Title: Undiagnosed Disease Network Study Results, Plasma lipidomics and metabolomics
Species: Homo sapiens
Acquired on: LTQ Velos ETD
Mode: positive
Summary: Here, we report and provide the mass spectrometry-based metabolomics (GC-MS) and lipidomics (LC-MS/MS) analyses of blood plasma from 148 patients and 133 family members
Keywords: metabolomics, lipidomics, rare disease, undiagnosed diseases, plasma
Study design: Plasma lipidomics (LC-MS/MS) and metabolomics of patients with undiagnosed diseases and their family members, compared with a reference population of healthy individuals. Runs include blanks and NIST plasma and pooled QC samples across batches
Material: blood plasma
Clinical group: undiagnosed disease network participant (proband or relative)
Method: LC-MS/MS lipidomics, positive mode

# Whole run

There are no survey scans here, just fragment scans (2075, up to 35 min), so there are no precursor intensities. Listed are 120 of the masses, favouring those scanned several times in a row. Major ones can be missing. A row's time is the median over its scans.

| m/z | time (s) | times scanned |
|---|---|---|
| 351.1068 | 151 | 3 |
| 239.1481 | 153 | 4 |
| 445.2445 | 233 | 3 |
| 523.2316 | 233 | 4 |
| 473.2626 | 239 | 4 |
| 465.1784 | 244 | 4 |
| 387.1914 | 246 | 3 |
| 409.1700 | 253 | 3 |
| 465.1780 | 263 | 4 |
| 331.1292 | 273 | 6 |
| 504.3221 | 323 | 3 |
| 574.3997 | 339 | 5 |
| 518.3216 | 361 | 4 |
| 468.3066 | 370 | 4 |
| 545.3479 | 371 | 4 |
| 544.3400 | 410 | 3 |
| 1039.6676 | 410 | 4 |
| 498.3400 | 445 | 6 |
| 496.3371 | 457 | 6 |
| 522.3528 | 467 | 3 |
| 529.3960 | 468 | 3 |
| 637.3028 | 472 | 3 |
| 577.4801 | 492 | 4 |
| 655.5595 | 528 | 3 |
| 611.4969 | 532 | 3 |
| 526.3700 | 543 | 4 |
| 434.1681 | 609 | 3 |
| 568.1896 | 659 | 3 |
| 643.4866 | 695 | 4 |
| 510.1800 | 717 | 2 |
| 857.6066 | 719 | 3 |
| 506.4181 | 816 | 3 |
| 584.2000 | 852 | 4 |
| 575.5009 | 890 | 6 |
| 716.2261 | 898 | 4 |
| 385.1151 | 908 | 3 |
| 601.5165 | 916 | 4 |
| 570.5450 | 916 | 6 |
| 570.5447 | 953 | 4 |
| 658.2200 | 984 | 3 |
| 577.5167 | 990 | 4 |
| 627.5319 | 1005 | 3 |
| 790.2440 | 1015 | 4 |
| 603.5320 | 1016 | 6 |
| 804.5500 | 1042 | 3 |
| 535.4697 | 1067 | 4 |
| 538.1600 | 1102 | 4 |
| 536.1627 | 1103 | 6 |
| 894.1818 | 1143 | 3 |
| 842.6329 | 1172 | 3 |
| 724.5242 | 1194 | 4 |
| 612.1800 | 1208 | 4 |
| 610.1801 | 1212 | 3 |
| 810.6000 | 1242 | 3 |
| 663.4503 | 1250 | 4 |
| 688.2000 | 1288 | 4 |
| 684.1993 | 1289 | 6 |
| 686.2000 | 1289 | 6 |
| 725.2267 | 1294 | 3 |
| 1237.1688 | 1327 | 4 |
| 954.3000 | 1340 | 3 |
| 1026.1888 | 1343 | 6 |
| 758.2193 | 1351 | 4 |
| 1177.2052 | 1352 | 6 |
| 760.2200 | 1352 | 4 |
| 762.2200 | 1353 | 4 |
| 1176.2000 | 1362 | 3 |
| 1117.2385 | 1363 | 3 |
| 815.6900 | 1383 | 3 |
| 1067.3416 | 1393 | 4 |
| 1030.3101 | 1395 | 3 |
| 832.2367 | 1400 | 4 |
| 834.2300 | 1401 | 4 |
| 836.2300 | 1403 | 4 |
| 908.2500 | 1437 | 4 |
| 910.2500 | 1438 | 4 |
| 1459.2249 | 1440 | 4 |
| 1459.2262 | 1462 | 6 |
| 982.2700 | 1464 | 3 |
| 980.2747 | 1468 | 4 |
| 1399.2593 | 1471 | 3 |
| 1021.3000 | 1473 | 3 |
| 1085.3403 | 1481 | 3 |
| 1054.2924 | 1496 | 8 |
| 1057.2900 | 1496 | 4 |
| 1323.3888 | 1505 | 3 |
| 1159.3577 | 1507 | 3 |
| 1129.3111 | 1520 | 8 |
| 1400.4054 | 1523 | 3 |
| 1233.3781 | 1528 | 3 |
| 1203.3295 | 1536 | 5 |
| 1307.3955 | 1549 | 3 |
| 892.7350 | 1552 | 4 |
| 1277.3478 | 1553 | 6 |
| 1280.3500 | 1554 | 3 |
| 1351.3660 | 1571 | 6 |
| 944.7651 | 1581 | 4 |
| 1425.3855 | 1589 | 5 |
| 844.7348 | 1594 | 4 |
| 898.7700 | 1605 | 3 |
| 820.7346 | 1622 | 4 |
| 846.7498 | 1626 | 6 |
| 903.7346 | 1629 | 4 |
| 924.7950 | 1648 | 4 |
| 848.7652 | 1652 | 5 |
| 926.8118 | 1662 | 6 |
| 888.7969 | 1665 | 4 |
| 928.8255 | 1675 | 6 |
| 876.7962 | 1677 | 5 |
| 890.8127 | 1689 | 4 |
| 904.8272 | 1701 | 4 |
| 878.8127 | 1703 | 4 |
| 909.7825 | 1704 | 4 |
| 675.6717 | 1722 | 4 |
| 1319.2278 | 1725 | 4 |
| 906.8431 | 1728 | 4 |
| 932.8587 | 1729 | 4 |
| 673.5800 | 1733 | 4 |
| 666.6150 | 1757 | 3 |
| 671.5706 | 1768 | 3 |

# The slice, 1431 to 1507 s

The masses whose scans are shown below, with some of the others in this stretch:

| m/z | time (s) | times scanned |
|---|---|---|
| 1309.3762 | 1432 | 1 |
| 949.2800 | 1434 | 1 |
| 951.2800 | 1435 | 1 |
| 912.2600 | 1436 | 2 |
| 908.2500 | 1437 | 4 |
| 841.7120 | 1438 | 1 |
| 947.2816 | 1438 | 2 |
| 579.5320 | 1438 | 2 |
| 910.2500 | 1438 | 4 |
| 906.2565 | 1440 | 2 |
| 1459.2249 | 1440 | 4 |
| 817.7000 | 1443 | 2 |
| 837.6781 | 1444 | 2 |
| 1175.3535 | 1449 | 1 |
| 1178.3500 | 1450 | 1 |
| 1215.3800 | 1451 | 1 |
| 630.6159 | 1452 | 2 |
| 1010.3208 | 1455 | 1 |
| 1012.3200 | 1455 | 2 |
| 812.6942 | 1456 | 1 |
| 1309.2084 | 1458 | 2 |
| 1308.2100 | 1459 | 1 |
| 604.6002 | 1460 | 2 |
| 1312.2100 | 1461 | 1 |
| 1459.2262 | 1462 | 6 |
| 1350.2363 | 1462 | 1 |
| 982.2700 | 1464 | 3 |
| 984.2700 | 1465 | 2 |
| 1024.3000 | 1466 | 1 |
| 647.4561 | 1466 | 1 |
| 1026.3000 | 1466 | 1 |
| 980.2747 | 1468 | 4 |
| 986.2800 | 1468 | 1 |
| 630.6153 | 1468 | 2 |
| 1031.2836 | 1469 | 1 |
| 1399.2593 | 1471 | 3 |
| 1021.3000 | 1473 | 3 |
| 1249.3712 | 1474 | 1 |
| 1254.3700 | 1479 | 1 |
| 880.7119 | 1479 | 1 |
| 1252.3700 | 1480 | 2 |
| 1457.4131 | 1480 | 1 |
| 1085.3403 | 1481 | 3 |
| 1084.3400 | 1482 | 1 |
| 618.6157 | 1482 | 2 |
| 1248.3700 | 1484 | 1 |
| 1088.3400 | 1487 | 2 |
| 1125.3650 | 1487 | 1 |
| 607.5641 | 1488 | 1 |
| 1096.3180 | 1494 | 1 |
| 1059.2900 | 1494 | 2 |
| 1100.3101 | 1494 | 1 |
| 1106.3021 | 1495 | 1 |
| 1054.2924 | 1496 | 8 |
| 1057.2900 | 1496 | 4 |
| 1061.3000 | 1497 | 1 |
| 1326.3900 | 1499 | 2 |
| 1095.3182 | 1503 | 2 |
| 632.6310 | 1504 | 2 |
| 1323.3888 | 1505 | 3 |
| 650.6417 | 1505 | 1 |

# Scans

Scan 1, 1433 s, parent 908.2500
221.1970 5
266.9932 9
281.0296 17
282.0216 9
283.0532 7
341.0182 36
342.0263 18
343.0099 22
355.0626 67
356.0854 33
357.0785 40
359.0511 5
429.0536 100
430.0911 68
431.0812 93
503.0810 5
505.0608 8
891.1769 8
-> Reads as siloxane background ion. This scan alone may not settle the call. Estimated probability 0.93.

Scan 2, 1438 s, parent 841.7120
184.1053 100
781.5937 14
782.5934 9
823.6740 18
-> The ion is C49H98N2O6P+. This scan alone may not settle the call. Some main peaks are unassigned, so the spectrum may be mixed.

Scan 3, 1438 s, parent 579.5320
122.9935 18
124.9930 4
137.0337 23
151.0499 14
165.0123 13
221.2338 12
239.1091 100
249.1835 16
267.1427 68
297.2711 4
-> The ion is C37H71O4+. This scan alone may not settle the call.

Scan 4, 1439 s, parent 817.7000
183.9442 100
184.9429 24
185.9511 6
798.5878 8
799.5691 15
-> Best ion formula, uncertain: C47H96N2O6P+. What was isolated is the M+2 isotope of that ion.

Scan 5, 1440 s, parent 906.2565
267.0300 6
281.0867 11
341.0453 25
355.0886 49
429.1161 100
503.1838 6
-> Reads as siloxane background ion. This scan alone may not settle the call. Estimated probability 0.93.

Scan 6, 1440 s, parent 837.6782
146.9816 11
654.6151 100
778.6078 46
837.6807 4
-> Likely the lipid SM 42:1;O2 (C47H95N2O6P, [M+Na]+). Estimated probability 0.83.
Fragment ions:
- 146.9816: C2H5NaO4P+
- 778.6078: C44H86NNaO6P+ loss of C3H9N
- 837.6807: precursor

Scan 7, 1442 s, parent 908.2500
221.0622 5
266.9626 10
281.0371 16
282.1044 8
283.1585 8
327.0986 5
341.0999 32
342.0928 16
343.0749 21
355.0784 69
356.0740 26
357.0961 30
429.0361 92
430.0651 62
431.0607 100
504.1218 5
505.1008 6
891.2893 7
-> Reads as siloxane background ion. This scan alone may not settle the call. Estimated probability 0.93.

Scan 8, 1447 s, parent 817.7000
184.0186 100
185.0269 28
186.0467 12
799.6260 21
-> Best ion formula, uncertain: C47H96N2O6P+. What was isolated is the M+2 isotope of that ion.

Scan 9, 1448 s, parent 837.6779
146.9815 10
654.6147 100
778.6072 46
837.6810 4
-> Likely the lipid SM 42:1;O2 (C47H95N2O6P, [M+Na]+). Estimated probability 0.83.
Fragment ions:
- 146.9815: C2H5NaO4P+
- 778.6072: C44H86NNaO6P+ loss of C3H9N
- 837.6810: precursor

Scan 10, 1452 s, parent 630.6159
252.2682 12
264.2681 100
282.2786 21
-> Tentatively the lipid Cer 42:2;O2 (C42H81NO3, [M+H-H2O]+). Estimated probability 0.67.
Fragment ions:
- 252.2682: C17H34N+
- 264.2681: C18H34N+
- 282.2786: C18H36NO+

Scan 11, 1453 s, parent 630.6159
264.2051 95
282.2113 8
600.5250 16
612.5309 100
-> The ion is C42H80NO2+. This scan alone may not settle the call. Some main peaks are unassigned, so the spectrum may be mixed.

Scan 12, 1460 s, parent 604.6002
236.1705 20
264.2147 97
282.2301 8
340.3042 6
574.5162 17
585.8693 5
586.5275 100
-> The ion is C40H78NO2+. This scan alone may not settle the call. Some main peaks are unassigned, so the spectrum may be mixed.

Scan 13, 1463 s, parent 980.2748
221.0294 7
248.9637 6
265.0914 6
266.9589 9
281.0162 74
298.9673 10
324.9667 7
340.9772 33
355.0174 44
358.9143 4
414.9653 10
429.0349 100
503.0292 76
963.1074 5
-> Reads as siloxane background ion. This scan alone may not settle the call. Estimated probability 0.93.

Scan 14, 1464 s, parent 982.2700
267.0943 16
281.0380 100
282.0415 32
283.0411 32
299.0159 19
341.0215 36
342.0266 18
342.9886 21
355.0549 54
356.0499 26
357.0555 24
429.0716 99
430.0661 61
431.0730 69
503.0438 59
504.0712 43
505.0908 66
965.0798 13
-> Reads as siloxane background ion. This scan alone may not settle the call. Estimated probability 0.93.

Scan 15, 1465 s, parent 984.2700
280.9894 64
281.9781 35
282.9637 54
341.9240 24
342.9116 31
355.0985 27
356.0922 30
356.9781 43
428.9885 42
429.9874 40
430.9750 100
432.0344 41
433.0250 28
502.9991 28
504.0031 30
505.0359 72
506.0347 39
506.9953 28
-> Reads as siloxane background ion. This scan alone may not settle the call. Estimated probability 0.93.

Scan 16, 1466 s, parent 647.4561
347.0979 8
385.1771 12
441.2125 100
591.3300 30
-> The ion is C42H64O3P+. This scan alone may not settle the call.

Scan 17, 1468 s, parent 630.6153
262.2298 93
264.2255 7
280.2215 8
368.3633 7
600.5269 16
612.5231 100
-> Best ion formula, uncertain: C42H80NO2+. This scan alone may not settle the call. Some main peaks are unassigned, so the spectrum may be mixed.

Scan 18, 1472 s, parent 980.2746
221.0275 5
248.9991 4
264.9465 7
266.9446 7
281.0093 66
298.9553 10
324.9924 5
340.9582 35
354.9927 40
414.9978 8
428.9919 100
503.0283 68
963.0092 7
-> Reads as siloxane background ion. This scan alone may not settle the call. Estimated probability 0.93.

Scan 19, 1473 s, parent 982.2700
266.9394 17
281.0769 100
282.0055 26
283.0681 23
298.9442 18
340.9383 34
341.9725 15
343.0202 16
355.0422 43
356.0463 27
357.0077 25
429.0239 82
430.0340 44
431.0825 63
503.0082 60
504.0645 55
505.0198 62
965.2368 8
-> Reads as siloxane background ion. This scan alone may not settle the call. Estimated probability 0.93.

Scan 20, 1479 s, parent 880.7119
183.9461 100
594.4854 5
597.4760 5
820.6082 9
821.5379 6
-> The ion is C52H99NO7P+. This scan alone may not settle the call. Some main peaks are unassigned, so the spectrum may be mixed.

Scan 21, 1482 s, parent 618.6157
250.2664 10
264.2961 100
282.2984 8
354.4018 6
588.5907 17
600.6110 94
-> Best ion formula, uncertain: C41H80NO2+. This scan alone may not settle the call. Some main peaks are unassigned, so the spectrum may be mixed.

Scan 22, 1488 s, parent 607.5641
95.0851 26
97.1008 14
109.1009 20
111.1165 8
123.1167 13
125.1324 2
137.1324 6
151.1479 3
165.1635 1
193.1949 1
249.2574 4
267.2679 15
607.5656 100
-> The ion is C39H75O4+. Estimated probability 1.00. Likely class: Glycerolipids.
Fragment ions:
- 95.0851: C7H11+
- 97.1008: C7H13+
- 109.1009: C8H13+
- 111.1165: C8H15+
- 123.1167: C9H15+
- 125.1324: C9H17+
- 137.1324: C10H17+
- 151.1479: C11H19+
- 165.1635: C12H21+
- 193.1949: C14H25+
- 249.2574: C18H33+
- 267.2679: C18H35O+
- 607.5656: precursor

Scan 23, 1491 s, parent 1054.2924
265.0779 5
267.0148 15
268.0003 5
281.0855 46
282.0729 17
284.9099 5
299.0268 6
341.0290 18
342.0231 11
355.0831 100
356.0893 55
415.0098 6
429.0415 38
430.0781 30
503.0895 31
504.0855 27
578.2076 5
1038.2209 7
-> Reads as siloxane background ion. This scan alone may not settle the call. Estimated probability 0.93.

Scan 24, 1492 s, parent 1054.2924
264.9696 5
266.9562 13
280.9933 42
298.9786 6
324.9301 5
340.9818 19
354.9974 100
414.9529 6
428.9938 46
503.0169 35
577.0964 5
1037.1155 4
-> Reads as siloxane background ion. This scan alone may not settle the call. Estimated probability 0.93.

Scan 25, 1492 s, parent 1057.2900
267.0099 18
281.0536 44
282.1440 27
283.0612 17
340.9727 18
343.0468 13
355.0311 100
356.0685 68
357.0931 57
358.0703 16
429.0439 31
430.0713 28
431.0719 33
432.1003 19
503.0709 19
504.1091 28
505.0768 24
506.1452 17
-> Reads as siloxane background ion. This scan alone may not settle the call. Estimated probability 0.93.

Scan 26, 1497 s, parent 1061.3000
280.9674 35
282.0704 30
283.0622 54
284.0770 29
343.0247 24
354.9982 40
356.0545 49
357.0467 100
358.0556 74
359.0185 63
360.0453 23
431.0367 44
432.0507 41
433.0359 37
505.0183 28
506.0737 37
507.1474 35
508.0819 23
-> Reads as siloxane background ion. This scan alone may not settle the call. Estimated probability 0.92.

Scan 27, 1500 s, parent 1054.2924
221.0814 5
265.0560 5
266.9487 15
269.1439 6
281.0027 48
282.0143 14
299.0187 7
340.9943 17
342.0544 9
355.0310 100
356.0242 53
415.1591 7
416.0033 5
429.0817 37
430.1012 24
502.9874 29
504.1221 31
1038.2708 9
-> Reads as siloxane background ion. This scan alone may not settle the call. Estimated probability 0.93.

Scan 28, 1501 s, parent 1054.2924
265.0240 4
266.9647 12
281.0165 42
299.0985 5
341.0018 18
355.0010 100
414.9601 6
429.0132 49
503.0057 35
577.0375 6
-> Reads as siloxane background ion. This scan alone may not settle the call. Estimated probability 0.93.

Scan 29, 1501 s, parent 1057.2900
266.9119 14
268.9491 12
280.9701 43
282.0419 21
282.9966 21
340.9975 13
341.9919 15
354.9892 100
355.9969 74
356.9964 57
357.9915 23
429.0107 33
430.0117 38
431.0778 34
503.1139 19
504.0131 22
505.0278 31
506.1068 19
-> Reads as siloxane background ion. This scan alone may not settle the call. Estimated probability 0.93.

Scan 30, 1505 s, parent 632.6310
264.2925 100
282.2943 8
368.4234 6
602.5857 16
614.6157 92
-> The ion is C42H82NO2+. This scan alone may not settle the call.

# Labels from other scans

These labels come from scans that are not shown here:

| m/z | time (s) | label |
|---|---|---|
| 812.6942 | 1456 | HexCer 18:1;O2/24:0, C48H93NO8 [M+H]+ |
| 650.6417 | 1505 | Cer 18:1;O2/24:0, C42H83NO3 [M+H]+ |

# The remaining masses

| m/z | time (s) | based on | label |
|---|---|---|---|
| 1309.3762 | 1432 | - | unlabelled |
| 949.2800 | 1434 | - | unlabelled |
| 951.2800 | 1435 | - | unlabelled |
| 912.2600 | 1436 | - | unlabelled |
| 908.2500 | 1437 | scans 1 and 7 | probably a siloxane background ion |
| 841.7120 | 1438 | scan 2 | probably C49H98N2O6P+ (the spectrum may be mixed) |
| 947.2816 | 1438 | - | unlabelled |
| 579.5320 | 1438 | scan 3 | probably C37H71O4+ |
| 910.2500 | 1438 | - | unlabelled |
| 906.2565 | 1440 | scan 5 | probably a siloxane background ion |
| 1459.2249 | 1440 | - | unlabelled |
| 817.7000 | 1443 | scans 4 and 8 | perhaps an isotope peak of C47H96N2O6P+ |
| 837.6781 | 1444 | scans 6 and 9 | likely SM 42:1;O2, C47H95N2O6P [M+Na]+ |
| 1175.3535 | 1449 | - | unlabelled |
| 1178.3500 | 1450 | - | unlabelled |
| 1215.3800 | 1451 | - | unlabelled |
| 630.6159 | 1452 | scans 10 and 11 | tentatively Cer 42:2;O2, C42H81NO3 [M+H-H2O]+ |
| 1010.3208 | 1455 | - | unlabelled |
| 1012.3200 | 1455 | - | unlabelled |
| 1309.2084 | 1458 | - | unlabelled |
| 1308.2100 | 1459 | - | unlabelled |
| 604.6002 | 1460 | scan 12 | probably C40H78NO2+ (the spectrum may be mixed) |
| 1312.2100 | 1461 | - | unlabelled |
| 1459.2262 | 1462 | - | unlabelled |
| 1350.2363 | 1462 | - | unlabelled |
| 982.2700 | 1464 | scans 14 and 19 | probably a siloxane background ion |
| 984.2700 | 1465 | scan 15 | probably a siloxane background ion |
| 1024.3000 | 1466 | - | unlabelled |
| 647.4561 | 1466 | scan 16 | probably C42H64O3P+ |
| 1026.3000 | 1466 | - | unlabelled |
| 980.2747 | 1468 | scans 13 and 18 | probably a siloxane background ion |
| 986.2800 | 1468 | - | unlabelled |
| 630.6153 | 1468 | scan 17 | tentatively C42H80NO2+ (the spectrum may be mixed) |
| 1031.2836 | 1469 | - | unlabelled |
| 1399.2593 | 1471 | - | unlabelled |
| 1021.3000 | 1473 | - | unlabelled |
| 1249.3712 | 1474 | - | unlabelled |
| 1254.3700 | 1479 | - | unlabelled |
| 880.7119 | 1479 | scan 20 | probably C52H99NO7P+ (the spectrum may be mixed) |
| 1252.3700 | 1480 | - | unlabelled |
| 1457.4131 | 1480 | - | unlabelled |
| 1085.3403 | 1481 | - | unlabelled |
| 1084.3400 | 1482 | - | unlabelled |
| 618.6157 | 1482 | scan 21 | tentatively C41H80NO2+ (the spectrum may be mixed) |
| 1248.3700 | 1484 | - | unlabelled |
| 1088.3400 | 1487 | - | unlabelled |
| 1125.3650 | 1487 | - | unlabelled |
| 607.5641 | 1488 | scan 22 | C39H75O4+ |
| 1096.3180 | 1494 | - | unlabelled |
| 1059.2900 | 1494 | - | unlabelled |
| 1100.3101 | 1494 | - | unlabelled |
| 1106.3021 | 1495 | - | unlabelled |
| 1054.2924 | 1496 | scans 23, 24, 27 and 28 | probably a siloxane background ion |
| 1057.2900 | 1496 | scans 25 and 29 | probably a siloxane background ion |
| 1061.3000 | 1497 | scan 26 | probably a siloxane background ion |
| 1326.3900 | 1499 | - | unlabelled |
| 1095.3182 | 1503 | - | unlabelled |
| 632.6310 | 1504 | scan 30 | probably C42H82NO2+ |
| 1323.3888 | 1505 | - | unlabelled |